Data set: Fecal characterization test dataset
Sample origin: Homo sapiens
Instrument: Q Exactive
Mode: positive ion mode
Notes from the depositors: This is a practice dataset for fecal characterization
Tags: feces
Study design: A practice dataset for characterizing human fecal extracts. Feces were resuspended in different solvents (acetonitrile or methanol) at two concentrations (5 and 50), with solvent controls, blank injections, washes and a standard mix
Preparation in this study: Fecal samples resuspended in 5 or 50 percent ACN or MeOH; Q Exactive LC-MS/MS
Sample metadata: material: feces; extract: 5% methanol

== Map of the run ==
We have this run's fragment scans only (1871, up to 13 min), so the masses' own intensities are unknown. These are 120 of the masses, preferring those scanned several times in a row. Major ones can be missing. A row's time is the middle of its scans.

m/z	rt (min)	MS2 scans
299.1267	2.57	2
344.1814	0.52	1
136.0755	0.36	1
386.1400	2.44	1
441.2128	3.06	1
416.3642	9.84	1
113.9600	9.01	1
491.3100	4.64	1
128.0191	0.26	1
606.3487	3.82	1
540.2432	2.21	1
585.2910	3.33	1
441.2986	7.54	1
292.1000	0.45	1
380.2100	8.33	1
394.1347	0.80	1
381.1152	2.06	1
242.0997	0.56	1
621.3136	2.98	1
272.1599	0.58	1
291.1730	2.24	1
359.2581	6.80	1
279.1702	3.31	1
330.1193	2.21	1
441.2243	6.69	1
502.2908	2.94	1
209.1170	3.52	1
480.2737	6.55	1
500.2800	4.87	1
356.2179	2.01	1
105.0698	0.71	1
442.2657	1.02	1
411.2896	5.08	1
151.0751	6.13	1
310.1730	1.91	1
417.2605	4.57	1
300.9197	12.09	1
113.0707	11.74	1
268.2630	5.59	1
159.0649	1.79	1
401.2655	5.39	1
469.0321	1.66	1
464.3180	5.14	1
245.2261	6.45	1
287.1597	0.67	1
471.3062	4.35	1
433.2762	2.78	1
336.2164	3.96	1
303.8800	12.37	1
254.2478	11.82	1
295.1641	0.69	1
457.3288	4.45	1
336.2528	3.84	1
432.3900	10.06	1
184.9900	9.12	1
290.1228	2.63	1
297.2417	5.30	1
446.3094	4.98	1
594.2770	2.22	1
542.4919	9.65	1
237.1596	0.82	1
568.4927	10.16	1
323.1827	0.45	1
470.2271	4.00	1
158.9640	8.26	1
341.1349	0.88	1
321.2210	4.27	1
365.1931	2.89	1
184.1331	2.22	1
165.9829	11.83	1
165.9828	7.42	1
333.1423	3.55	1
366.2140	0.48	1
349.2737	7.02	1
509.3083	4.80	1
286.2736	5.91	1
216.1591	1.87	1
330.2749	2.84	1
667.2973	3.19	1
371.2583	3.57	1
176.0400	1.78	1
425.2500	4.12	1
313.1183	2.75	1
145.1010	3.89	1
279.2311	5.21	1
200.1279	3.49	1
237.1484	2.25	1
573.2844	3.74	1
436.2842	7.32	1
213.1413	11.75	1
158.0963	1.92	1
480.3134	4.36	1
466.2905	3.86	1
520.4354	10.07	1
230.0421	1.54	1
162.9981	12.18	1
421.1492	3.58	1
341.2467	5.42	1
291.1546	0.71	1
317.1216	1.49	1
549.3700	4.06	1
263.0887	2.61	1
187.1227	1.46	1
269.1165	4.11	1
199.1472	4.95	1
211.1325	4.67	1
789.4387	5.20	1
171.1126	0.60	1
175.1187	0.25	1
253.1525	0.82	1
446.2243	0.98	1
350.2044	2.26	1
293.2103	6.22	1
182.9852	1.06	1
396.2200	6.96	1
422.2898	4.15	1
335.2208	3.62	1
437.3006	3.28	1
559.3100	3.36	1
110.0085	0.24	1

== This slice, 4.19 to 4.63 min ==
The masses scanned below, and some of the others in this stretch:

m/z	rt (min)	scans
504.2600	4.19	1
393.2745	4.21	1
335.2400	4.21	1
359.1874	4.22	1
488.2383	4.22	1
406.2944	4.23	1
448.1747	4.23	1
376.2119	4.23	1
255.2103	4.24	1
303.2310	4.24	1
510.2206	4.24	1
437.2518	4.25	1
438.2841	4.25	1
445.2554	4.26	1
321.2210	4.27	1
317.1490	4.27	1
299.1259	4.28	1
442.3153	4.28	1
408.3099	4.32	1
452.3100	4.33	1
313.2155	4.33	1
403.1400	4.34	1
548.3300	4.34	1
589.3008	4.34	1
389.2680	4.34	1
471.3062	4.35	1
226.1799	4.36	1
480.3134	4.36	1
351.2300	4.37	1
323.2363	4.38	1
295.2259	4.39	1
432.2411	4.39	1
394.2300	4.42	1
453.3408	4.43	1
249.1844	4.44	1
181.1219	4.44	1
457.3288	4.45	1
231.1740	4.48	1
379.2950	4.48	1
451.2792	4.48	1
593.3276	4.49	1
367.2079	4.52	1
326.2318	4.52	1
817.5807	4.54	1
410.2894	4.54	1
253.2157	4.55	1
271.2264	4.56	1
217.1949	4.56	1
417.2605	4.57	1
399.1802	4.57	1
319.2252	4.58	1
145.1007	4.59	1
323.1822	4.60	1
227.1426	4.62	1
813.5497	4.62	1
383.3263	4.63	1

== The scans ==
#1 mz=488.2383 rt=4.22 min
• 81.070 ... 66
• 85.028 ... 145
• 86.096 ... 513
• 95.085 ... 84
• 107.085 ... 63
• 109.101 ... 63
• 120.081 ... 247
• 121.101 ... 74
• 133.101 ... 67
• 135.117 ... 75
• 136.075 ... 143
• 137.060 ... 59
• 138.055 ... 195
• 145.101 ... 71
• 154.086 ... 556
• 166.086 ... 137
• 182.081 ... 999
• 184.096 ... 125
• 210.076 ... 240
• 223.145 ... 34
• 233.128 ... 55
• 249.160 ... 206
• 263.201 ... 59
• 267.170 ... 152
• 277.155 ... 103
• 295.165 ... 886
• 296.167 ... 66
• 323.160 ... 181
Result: Ion formula probably C25H34N3O7+. Estimated probability 0.54.
Peaks:
- m/z 81.070 C6H9+
- m/z 85.028 C4H5O2+
- m/z 86.096 C5H12N+
- m/z 95.085 C7H11+
- m/z 107.085 C8H11+
- m/z 109.101 C8H13+
- m/z 120.081 C8H10N+
- m/z 121.101 C9H13+
- m/z 133.101 C10H13+
- m/z 135.117 C10H15+
- m/z 136.075 C8H10NO+
- m/z 137.060 C8H9O2+
- m/z 138.055 C7H8NO2+
- m/z 145.101 C11H13+
- m/z 154.086 C8H12NO2+
- m/z 166.086 C9H12NO2+
- m/z 182.081 C9H12NO3+
- m/z 184.096 C9H14NO3+
- m/z 210.076 C10H12NO4+
- m/z 233.128 C13H17N2O2+
- m/z 249.160 C14H21N2O2+
- m/z 263.201 C17H27O2+
- m/z 267.170 C14H23N2O3+
- m/z 277.155 C15H21N2O3+
- m/z 295.165 C15H23N2O4+
- m/z 323.160 C16H23N2O5+

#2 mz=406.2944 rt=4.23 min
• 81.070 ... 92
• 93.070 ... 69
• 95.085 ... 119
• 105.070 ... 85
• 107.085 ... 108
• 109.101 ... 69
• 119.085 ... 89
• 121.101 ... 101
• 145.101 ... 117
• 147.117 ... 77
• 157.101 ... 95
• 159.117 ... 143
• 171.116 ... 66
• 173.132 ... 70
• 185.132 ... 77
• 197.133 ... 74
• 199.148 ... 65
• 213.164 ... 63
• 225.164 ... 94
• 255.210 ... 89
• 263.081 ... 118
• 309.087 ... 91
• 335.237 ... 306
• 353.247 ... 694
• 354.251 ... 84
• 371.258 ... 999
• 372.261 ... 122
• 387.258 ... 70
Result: Likely formula C24H36O4 ([M+NH4]+, ion C24H40NO4+). Estimated probability 0.83.
Peaks:
- m/z 81.070 C6H9+
- m/z 93.070 C7H9+
- m/z 95.085 C7H11+
- m/z 105.070 C8H9+
- m/z 107.085 C8H11+
- m/z 109.101 C8H13+
- m/z 119.085 C9H11+
- m/z 121.101 C9H13+
- m/z 145.101 C11H13+
- m/z 147.117 C11H15+
- m/z 157.101 C12H13+
- m/z 159.117 C12H15+
- m/z 171.116 C13H15+
- m/z 173.132 C13H17+
- m/z 185.132 C14H17+
- m/z 197.133 C15H17+
- m/z 199.148 C15H19+
- m/z 213.164 C16H21+
- m/z 255.210 C19H27+
- m/z 335.237 C24H31O+
- m/z 353.247 C24H33O2+ loss of 2 H2O + NH3
- m/z 371.258 C24H35O3+ loss of H2O + NH3

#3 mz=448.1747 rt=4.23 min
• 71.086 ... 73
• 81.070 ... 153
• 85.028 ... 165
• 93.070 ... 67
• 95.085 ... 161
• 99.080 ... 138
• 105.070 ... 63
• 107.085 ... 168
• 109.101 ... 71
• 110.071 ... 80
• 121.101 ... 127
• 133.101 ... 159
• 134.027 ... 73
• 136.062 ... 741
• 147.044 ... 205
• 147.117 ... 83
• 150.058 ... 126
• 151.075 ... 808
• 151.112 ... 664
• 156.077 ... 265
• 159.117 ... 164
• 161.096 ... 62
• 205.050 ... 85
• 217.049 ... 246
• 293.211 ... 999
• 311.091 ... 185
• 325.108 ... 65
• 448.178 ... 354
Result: Composition C26H26NO6+; not identified further. This scan alone may not settle the call. Estimated probability 0.95.
Peaks:
- m/z 71.086 C5H11+
- m/z 81.070 C6H9+
- m/z 85.028 C4H5O2+
- m/z 93.070 C7H9+
- m/z 95.085 C7H11+
- m/z 99.080 C6H11O+
- m/z 105.070 C8H9+
- m/z 107.085 C8H11+
- m/z 109.101 C8H13+
- m/z 121.101 C9H13+
- m/z 133.101 C10H13+
- m/z 147.044 C9H7O2+
- m/z 147.117 C11H15+
- m/z 151.075 C9H11O2+
- m/z 151.112 C10H15O+
- m/z 159.117 C12H15+
- m/z 161.096 C11H13O+
- m/z 205.050 C11H9O4+
- m/z 217.049 C12H9O4+
- m/z 311.091 C18H15O5+
- m/z 325.108 C19H17O5+
- m/z 448.178 precursor

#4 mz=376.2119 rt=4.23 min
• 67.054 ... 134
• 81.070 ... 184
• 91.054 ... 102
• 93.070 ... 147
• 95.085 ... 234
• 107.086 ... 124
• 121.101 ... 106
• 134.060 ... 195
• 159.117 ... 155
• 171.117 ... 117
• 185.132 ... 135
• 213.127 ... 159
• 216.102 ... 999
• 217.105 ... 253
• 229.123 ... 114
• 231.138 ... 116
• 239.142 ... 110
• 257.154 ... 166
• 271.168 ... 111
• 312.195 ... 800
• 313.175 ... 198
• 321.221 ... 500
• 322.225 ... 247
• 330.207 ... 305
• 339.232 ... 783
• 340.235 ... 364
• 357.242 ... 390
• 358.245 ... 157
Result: Ion formula probably C21H30NO5+. This ion alone may not settle the call. Estimated probability 0.62.
Peaks:
- m/z 67.054 C5H7+
- m/z 81.070 C6H9+
- m/z 91.054 C7H7+
- m/z 93.070 C7H9+
- m/z 95.085 C7H11+
- m/z 107.086 C8H11+
- m/z 121.101 C9H13+
- m/z 159.117 C12H15+
- m/z 171.117 C13H15+
- m/z 185.132 C14H17+
- m/z 213.127 C15H17O+
- m/z 216.102 C13H14NO2+
- m/z 229.123 C15H17O2+
- m/z 231.138 C15H19O2+
- m/z 239.142 C17H19O+
- m/z 257.154 C17H21O2+
- m/z 271.168 C18H23O2+
- m/z 312.195 C20H26NO2+ loss of CH2O2 + H2O
- m/z 330.207 C20H28NO3+ loss of CH2O2

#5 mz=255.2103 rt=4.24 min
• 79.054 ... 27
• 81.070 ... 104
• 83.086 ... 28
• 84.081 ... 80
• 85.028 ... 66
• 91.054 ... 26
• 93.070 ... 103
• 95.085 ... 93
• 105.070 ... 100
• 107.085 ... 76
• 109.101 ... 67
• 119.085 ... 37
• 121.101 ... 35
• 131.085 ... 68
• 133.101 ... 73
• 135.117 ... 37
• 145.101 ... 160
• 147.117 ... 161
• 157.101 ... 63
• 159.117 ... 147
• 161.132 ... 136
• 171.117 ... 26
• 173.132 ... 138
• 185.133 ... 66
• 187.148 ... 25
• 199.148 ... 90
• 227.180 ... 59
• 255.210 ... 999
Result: Precursor loses C2H4 to 227.180, C4H8 to 199.148, C5H8 to 187.148. Low-mass fragments fit 173.132 C13H17+, 171.117 C13H15+, 161.132 C12H17+, 159.117 C12H15+, 157.101 C12H13+, 147.117 C11H15+, 145.101 C11H13+, 135.117 C10H15+, 133.101 C10H13+, 131.085 C10H11+, 121.101 C9H13+, 119.085 C9H11+, 109.101 C8H13+, 107.085 C8H11+, 105.070 C8H9+, 95.085 C7H11+, 93.070 C7H9+, 91.054 C7H7+, 83.086 C6H11+, 81.070 C6H9+, 79.054 C6H7+.

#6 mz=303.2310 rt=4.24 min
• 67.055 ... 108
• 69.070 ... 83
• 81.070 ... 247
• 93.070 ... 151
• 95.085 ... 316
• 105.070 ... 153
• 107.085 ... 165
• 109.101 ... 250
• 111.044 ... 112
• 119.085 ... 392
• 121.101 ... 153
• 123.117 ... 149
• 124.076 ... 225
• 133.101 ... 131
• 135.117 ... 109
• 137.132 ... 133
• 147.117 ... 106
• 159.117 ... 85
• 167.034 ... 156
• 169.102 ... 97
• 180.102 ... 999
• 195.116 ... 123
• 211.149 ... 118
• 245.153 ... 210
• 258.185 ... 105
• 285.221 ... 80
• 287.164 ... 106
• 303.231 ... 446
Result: Composition C20H31O2+; not identified further. Estimated probability 1.00.
Peaks:
- m/z 67.055 C5H7+
- m/z 69.070 C5H9+
- m/z 81.070 C6H9+
- m/z 93.070 C7H9+
- m/z 95.085 C7H11+
- m/z 105.070 C8H9+
- m/z 107.085 C8H11+
- m/z 109.101 C8H13+
- m/z 111.044 C6H7O2+
- m/z 119.085 C9H11+
- m/z 121.101 C9H13+
- m/z 123.117 C9H15+
- m/z 133.101 C10H13+
- m/z 135.117 C10H15+
- m/z 137.132 C10H17+
- m/z 147.117 C11H15+
- m/z 159.117 C12H15+
- m/z 245.153 C16H21O2+ loss of C4H10
- m/z 285.221 C20H29O+ loss of H2O
- m/z 303.231 precursor

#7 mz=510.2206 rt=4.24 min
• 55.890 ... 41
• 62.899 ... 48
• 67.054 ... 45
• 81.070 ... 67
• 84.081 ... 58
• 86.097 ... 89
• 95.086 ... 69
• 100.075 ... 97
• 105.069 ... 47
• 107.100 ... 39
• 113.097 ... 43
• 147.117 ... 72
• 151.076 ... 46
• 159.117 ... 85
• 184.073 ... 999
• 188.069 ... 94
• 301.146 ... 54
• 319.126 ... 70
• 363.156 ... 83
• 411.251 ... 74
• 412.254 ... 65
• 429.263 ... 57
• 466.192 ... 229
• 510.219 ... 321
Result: Low-mass fragments fit 159.117 C12H15+, 147.117 C11H15+, 100.075 C5H10NO+, 95.086 C7H11+, 86.097 C5H12N+, 84.081 C5H10N+, 81.070 C6H9+.

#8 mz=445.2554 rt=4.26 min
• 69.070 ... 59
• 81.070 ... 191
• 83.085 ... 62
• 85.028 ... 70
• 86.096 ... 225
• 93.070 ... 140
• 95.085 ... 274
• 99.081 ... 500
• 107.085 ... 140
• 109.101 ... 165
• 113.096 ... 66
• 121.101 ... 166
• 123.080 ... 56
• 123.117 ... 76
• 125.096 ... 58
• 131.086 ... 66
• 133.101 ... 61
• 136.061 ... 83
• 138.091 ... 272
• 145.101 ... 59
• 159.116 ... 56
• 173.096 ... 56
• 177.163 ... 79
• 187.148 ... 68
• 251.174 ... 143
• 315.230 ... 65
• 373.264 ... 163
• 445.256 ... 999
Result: Low-mass fragments fit 159.116 C12H15+, 145.101 C11H13+, 138.091 C8H12NO+, 136.061 C5H6N5+, 133.101 C10H13+, 131.086 C10H11+, 125.096 C8H13O+, 123.117 C9H15+, 123.080 C8H11O+, 121.101 C9H13+, 113.096 C7H13O+, 109.101 C8H13+, 107.085 C8H11+, 99.081 C6H11O+, 95.085 C7H11+, 93.070 C7H9+, 86.096 C5H12N+, 85.028 C4H5O2+, 83.085 C6H11+, 81.070 C6H9+, 69.070 C5H9+. Formula candidates: C22H33N6O4+, score 0.16.

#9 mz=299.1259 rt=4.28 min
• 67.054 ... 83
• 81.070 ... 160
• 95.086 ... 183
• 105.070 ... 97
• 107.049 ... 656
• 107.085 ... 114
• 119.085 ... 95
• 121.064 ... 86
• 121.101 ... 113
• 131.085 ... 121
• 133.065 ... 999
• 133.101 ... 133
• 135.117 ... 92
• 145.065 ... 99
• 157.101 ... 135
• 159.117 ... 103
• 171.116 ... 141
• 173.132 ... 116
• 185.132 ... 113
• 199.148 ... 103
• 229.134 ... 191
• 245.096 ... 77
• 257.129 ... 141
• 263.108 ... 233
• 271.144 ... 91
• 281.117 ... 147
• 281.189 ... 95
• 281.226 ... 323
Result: Likely Enterolactone, O=C1OCC(Cc2cccc(O)c2)C1Cc1cccc(O)c1 (C18H18O4, [M+H]+). Estimated probability 0.72. Class: Furanoid lignans.
Peaks:
- m/z 67.054 C5H7+
- m/z 81.070 C6H9+
- m/z 95.086 C7H11+
- m/z 105.070 C8H9+
- m/z 107.049 C7H7O+
- m/z 107.085 C8H11+
- m/z 119.085 C9H11+
- m/z 121.064 C8H9O+
- m/z 121.101 C9H13+
- m/z 131.085 C10H11+
- m/z 133.065 C9H9O+
- m/z 133.101 C10H13+
- m/z 135.117 C10H15+
- m/z 145.065 C10H9O+
- m/z 157.101 C12H13+
- m/z 159.117 C12H15+
- m/z 171.116 C13H15+
- m/z 185.132 C14H17+
- m/z 199.148 C15H19+ loss of C3O4
- m/z 245.096 C18H13O+ loss of 3 H2O
- m/z 263.108 C18H15O2+ loss of 2 H2O
- m/z 281.117 C18H17O3+ loss of H2O
Candidates for C18H18O4 [M+H]+, with the chance of each:
- 0.72 Enterolactone, O=C1OCC(Cc2cccc(O)c2)C1Cc1cccc(O)c1
- 0.04 4,5-bis[(3-hydroxyphenyl)methyl]oxolan-3-one, O=C1COC(Cc2cccc(O)c2)C1Cc1cccc(O)c1
- 0.24 none of these

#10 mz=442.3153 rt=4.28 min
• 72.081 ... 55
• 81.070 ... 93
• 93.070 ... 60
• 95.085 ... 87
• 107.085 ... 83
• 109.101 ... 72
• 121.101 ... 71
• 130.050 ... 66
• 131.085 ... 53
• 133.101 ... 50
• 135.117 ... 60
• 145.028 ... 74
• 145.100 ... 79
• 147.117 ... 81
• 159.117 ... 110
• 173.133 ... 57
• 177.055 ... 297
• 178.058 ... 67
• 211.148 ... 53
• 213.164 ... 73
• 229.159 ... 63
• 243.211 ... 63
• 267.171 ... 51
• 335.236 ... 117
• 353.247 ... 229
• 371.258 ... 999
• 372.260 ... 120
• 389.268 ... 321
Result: Tentatively alpha-Phocaecholic acid, CC(CC(O)C(=O)O)C1CCC2C3C(O)CC4CC(O)CCC4(C)C3CC(O)C12C or a related isomer (C24H40O6, [M+NH4]+). Estimated probability 0.51.
Peaks:
- m/z 81.070 C6H9+
- m/z 93.070 C7H9+
- m/z 95.085 C7H11+
- m/z 107.085 C8H11+
- m/z 109.101 C8H13+
- m/z 121.101 C9H13+
- m/z 131.085 C10H11+
- m/z 133.101 C10H13+
- m/z 135.117 C10H15+
- m/z 145.028 C9H5O2+
- m/z 145.100 C11H13+
- m/z 147.117 C11H15+
- m/z 159.117 C12H15+
- m/z 173.133 C13H17+
- m/z 177.055 C10H9O3+
- m/z 211.148 C16H19+
- m/z 213.164 C16H21+
- m/z 229.159 C16H21O+
- m/z 243.211 C18H27+
- m/z 353.247 C24H33O2+
- m/z 371.258 C24H35O3+
- m/z 389.268 C24H37O4+ loss of 2 H2O + NH3
Candidates for C24H40O6 [M+NH4]+, with the chance of each:
- 0.29 alpha-Phocaecholic acid, CC(CC(O)C(=O)O)C1CCC2C3C(O)CC4CC(O)CCC4(C)C3CC(O)C12C
- 0.11 CC(CC(O)C(=O)O)C1CC(O)C2C3C(O)CC4CC(O)CCC4(C)C3CCC12C
- 0.08 1b,3a,7b-Trihydroxy-5b-cholanoic acid, CC12CCC3C(C(O)CC4CC(O)CC(O)C43C)C1CCC2C(O)CCCC(=O)O
- 0.04 CC(CCC(=O)O)C1CCC2C3C(O)CC4CC(O)CCC4(CO)C3CC(O)C12C
- 0.03 CC(CCC(=O)O)C1(O)CCC2C3C(O)CC4CC(O)CCC4(C)C3CC(O)C21C
- 0.45 none of these

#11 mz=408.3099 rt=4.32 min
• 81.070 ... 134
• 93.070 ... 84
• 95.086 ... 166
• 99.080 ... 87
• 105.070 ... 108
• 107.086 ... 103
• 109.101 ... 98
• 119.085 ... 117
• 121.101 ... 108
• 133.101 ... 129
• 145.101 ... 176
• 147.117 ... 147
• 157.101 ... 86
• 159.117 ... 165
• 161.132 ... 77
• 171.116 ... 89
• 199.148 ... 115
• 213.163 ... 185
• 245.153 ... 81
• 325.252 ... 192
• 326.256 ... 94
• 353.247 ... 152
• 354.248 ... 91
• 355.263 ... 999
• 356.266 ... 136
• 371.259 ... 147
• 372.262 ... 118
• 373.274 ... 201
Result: Tentatively 7alpha-hydroxy-3-oxo-5beta-cholan-24-oate, CC(CCC(=O)O)C1CCC2C3C(O)CC4CC(=O)CCC4(C)C3CCC12C or a related isomer (C24H38O4, [M+NH4]+). Estimated probability 0.66. Class: Steroids and steroid derivatives.
Peaks:
- m/z 81.070 C6H9+
- m/z 93.070 C7H9+
- m/z 95.086 C7H11+
- m/z 99.080 C6H11O+
- m/z 105.070 C8H9+
- m/z 107.086 C8H11+
- m/z 109.101 C8H13+
- m/z 119.085 C9H11+
- m/z 121.101 C9H13+
- m/z 133.101 C10H13+
- m/z 145.101 C11H13+
- m/z 147.117 C11H15+
- m/z 157.101 C12H13+
- m/z 159.117 C12H15+
- m/z 161.132 C12H17+
- m/z 171.116 C13H15+
- m/z 199.148 C15H19+
- m/z 213.163 C16H21+
- m/z 325.252 C23H33O+
- m/z 355.263 C24H35O2+ loss of 2 H2O + NH3
- m/z 373.274 C24H37O3+ loss of H2O + NH3

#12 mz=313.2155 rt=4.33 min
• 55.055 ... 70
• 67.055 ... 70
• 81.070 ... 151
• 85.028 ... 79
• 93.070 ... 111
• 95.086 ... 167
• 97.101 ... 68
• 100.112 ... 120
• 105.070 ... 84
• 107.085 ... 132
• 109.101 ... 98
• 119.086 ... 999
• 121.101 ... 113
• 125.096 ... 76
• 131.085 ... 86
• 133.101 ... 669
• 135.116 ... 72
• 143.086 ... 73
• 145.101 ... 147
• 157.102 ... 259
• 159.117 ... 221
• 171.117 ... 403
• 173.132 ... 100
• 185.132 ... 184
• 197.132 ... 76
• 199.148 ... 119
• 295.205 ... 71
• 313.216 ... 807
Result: Ion formula probably C21H29O2+. Estimated probability 0.81.
Peaks:
- m/z 55.055 C4H7+
- m/z 67.055 C5H7+
- m/z 81.070 C6H9+
- m/z 85.028 C4H5O2+
- m/z 93.070 C7H9+
- m/z 95.086 C7H11+
- m/z 97.101 C7H13+
- m/z 105.070 C8H9+
- m/z 107.085 C8H11+
- m/z 109.101 C8H13+
- m/z 119.086 C9H11+
- m/z 121.101 C9H13+
- m/z 125.096 C8H13O+
- m/z 131.085 C10H11+
- m/z 133.101 C10H13+
- m/z 135.116 C10H15+
- m/z 143.086 C11H11+
- m/z 145.101 C11H13+
- m/z 157.102 C12H13+
- m/z 159.117 C12H15+
- m/z 171.117 C13H15+
- m/z 173.132 C13H17+
- m/z 185.132 C14H17+
- m/z 197.132 C15H17+
- m/z 199.148 C15H19+
- m/z 295.205 C21H27O+ loss of H2O
- m/z 313.216 precursor

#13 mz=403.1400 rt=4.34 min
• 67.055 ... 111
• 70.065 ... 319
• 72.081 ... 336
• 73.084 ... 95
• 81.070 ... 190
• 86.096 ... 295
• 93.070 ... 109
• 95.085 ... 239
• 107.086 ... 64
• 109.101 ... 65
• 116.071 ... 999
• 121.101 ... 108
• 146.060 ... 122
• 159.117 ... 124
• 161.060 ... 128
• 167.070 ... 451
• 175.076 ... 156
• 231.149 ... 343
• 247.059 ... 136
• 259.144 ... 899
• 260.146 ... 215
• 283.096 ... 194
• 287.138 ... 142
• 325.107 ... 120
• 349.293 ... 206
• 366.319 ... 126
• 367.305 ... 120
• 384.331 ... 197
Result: Low-mass fragments fit 159.117 C12H15+, 121.101 C9H13+, 116.071 C5H10NO2+, 109.101 C8H13+, 107.086 C8H11+, 95.085 C7H11+, 93.070 C7H9+, 86.096 C5H12N+, 81.070 C6H9+, 72.081 C4H10N+, 70.065 C4H8N+, 67.055 C5H7+.

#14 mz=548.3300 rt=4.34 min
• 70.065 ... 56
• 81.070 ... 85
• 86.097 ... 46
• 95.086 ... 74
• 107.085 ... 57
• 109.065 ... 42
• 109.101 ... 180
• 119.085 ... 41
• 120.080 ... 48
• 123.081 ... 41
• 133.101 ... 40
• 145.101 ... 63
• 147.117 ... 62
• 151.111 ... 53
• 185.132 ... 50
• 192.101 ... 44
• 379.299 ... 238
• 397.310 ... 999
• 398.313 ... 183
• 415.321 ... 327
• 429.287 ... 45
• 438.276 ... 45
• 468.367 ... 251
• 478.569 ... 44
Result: Low-mass fragments fit 147.117 C11H15+, 145.101 C11H13+, 109.101 C8H13+, 107.085 C8H11+, 95.086 C7H11+, 81.070 C6H9+, 70.065 C4H8N+.

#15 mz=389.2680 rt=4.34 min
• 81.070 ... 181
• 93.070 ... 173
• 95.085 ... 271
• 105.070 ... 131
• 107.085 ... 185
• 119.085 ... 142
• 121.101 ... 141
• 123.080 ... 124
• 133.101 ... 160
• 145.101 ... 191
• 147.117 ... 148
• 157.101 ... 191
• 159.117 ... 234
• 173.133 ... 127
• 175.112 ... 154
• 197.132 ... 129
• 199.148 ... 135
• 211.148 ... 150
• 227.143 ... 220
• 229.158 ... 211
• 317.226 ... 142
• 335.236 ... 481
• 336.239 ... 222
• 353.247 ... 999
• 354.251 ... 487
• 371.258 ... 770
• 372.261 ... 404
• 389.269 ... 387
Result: Comes out with scan 10, and the two masses fit one molecule, C24H40O6, as [M+NH4]+ there and [M+H-2H2O]+ here. That would make the ion C24H37O4+.
Peaks:
- m/z 81.070 C6H9+
- m/z 93.070 C7H9+
- m/z 95.085 C7H11+
- m/z 105.070 C8H9+
- m/z 107.085 C8H11+
- m/z 119.085 C9H11+
- m/z 121.101 C9H13+
- m/z 123.080 C8H11O+
- m/z 133.101 C10H13+
- m/z 145.101 C11H13+
- m/z 147.117 C11H15+
- m/z 157.101 C12H13+
- m/z 159.117 C12H15+
- m/z 173.133 C13H17+
- m/z 175.112 C12H15O+
- m/z 197.132 C15H17+
- m/z 199.148 C15H19+
- m/z 211.148 C16H19+
- m/z 227.143 C16H19O+
- m/z 229.158 C16H21O+
- m/z 317.226 C24H29+
- m/z 335.236 C24H31O+ loss of 3 H2O
- m/z 353.247 C24H33O2+ loss of 2 H2O
- m/z 371.258 C24H35O3+ loss of H2O
- m/z 389.269 precursor
Candidates, with the chance of each:
- 0.11 3beta,7alpha,12alpha-Trihydroxychol-5-en-24-oic Acid, CC(CCC(=O)O)C1CCC2C3C(O)C=C4CC(O)CCC4(C)C3CC(O)C12C as [M+H-H2O]+
- 0.05 CC(CCC(=O)O)C1CCC2C3C(O)C(O)C4CC(O)CCC4(C)C3CC(O)C12C as [M+H-2H2O]+
- 0.04 CC(CCC(=O)O)C1CCC2C3C(=O)C(O)C4CC(O)CCC4(C)C3CCC12C as [M+H-H2O]+
- 0.80 none of these

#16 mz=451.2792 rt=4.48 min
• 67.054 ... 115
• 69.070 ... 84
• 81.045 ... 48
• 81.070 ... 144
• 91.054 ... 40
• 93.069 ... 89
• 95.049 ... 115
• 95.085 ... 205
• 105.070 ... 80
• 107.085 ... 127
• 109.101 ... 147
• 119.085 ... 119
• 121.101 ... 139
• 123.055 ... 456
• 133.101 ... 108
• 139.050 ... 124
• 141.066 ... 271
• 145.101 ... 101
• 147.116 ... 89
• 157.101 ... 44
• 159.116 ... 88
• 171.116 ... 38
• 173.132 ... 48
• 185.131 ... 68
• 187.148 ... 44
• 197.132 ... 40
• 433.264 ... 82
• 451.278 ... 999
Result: Formula candidates: C24H39N2O6+, score 0.66. Assuming C24H39N2O6+: fragments: 197.132 C15H17+, 187.148 C14H19+, 173.132 C13H17+, 171.116 C13H15+, 159.116 C12H15+, 157.101 C12H13+, 147.116 C11H15+, 145.101 C11H13+, 141.066 C6H9N2O2+, 139.050 C6H7N2O2+, 133.101 C10H13+, 123.055 C6H7N2O+, 121.101 C9H13+, 119.085 C9H11+, 109.101 C8H13+, 107.085 C8H11+, 105.070 C8H9+, 95.085 C7H11+, 95.049 C6H7O+, 93.069 C7H9+, 91.054 C7H7+, 81.070 C6H9+, 81.045 C4H5N2+, 69.070 C5H9+, 67.054 C5H7+.

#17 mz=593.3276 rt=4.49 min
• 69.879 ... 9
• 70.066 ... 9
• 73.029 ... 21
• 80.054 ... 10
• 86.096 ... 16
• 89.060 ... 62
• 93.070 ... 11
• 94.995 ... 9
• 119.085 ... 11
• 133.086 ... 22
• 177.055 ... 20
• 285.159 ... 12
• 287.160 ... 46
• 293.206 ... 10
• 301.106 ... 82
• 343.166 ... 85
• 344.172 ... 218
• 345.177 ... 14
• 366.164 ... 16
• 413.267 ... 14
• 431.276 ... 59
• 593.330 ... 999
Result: Precursor loses C6H10O5 to 431.276. Low-mass fragments fit 133.086 C6H13O3+, 119.085 C9H11+, 93.070 C7H9+, 89.060 C4H9O2+, 86.096 C5H12N+, 73.029 C3H5O2+.

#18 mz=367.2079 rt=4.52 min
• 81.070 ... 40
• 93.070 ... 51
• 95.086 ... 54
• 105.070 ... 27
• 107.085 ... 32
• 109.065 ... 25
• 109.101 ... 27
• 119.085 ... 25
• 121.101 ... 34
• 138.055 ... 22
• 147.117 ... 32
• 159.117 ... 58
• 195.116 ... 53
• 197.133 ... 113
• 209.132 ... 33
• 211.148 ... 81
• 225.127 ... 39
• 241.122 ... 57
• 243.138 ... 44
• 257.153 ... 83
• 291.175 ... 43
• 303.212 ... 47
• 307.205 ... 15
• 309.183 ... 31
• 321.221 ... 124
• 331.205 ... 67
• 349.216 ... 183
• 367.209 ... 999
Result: Low-mass fragments fit 159.117 C12H15+, 147.117 C11H15+, 138.055 C7H8NO2+, 121.101 C9H13+, 119.085 C9H11+, 109.101 C8H13+, 109.065 C7H9O+, 107.085 C8H11+, 105.070 C8H9+, 95.086 C7H11+, 93.070 C7H9+, 81.070 C6H9+.

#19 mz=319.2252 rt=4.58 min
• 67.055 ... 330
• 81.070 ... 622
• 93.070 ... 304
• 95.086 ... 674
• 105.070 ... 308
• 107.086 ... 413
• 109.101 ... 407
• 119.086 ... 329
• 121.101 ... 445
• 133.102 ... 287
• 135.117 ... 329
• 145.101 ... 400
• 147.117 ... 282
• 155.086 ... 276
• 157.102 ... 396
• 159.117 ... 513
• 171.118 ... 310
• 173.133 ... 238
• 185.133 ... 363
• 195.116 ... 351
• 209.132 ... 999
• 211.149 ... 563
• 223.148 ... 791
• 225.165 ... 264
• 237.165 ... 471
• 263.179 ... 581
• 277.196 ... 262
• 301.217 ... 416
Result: Ion formula probably C20H31O3+. Estimated probability 0.77.
Peaks:
- m/z 67.055 C5H7+
- m/z 81.070 C6H9+
- m/z 93.070 C7H9+
- m/z 95.086 C7H11+
- m/z 105.070 C8H9+
- m/z 107.086 C8H11+
- m/z 109.101 C8H13+
- m/z 119.086 C9H11+
- m/z 121.101 C9H13+
- m/z 133.102 C10H13+
- m/z 135.117 C10H15+
- m/z 145.101 C11H13+
- m/z 147.117 C11H15+
- m/z 155.086 C12H11+
- m/z 157.102 C12H13+
- m/z 159.117 C12H15+
- m/z 171.118 C13H15+
- m/z 173.133 C13H17+
- m/z 185.133 C14H17+
- m/z 223.148 C17H19+
- m/z 225.165 C17H21+
- m/z 237.165 C18H21+
- m/z 301.217 C20H29O2+ loss of H2O

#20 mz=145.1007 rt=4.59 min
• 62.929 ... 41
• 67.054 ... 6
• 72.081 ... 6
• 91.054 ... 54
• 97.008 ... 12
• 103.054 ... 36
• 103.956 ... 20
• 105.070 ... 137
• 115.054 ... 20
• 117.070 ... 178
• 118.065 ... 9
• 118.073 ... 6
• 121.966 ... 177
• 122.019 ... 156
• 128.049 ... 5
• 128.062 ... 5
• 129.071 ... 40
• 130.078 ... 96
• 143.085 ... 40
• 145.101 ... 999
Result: Likely formula C11H14O ([M+H-H2O]+, ion C11H13+). This scan alone may not settle the call. Estimated probability 0.72.
Peaks:
- m/z 91.054 C7H7+ loss of C4H6
- m/z 103.054 C8H7+ loss of C3H6
- m/z 105.070 C8H9+ loss of C3H4
- m/z 115.054 C9H7+ loss of C2H6
- m/z 117.070 C9H9+ loss of C2H4
- m/z 129.071 C10H9+ loss of CH4
- m/z 130.078 C10H10+•
- m/z 145.101 precursor

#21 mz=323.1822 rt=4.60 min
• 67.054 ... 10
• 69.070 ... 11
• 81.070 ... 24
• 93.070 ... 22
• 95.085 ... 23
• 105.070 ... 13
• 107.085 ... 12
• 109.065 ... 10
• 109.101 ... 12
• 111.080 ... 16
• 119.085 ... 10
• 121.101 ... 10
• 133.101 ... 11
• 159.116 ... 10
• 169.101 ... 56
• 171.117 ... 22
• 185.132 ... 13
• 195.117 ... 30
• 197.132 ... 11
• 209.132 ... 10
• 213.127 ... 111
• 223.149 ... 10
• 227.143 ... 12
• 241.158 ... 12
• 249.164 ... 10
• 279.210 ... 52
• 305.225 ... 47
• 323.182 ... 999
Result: Ion formula probably C16H28NaO5+. This ion alone may not settle the call. Estimated probability 0.71.
Peaks:
- m/z 67.054 C5H7+
- m/z 69.070 C5H9+
- m/z 81.070 C6H9+
- m/z 93.070 C7H9+
- m/z 95.085 C7H11+
- m/z 105.070 C8H9+
- m/z 107.085 C8H11+
- m/z 109.065 C7H9O+
- m/z 109.101 C8H13+
- m/z 111.080 C7H11O+
- m/z 119.085 C9H11+
- m/z 121.101 C9H13+
- m/z 133.101 C10H13+
- m/z 159.116 C12H15+
- m/z 169.101 C13H13+
- m/z 171.117 C13H15+
- m/z 185.132 C14H17+
- m/z 195.117 C15H15+
- m/z 197.132 C15H17+
- m/z 213.127 C15H17O+
- m/z 227.143 C16H19O+
- m/z 323.182 precursor

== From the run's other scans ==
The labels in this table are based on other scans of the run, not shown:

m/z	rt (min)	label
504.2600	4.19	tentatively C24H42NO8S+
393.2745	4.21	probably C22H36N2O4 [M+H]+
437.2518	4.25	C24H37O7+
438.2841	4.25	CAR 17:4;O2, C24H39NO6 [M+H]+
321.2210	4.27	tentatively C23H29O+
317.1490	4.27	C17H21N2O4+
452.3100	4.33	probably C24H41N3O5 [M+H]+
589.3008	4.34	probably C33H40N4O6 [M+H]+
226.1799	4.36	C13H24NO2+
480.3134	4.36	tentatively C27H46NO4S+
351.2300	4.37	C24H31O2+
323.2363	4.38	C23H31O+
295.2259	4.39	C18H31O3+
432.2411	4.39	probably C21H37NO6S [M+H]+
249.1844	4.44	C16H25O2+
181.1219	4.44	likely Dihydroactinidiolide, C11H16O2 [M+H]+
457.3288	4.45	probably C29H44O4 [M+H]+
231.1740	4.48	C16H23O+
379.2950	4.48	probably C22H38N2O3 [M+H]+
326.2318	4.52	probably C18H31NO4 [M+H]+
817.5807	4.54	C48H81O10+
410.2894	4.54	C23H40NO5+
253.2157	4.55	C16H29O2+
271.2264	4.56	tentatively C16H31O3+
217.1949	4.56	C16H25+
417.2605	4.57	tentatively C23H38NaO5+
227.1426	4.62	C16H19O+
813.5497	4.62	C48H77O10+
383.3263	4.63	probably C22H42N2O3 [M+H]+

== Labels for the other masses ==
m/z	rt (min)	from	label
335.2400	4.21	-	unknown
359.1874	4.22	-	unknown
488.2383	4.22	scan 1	tentatively C25H34N3O7+
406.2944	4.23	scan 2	probably C24H36O4 [M+NH4]+
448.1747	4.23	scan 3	probably C26H26NO6+
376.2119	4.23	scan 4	tentatively C21H30NO5+
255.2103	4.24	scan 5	unknown
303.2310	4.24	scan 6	C20H31O2+
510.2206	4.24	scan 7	unknown
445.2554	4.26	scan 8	unknown
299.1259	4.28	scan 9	likely Enterolactone, C18H18O4 [M+H]+
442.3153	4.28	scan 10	tentatively alpha-Phocaecholic acid or an isomer, C24H40O6 [M+NH4]+
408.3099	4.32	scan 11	tentatively 7alpha-hydroxy-3-oxo-5beta-cholan-24-oate or an isomer, C24H38O4 [M+NH4]+
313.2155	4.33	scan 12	tentatively C21H29O2+
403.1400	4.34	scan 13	unknown
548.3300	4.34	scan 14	unknown
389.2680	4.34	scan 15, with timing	probably [M+H-2H2O]+ of the molecule that gives 442.3153 (tentatively alpha-Phocaecholic acid or an isomer)
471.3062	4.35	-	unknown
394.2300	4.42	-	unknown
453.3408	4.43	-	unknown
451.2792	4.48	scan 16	unknown
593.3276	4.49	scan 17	unknown
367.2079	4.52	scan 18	unknown
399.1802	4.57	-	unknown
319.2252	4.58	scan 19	tentatively C20H31O3+
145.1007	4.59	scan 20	probably C11H14O [M+H-H2O]+
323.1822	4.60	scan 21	tentatively C16H28NaO5+

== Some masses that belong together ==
- At 4.28 min, 2 masses probably come from one molecule, tentatively alpha-Phocaecholic acid or an isomer (C24H40O6): 442.3153 [M+NH4]+ and 389.2680 [M+H-2H2O]+.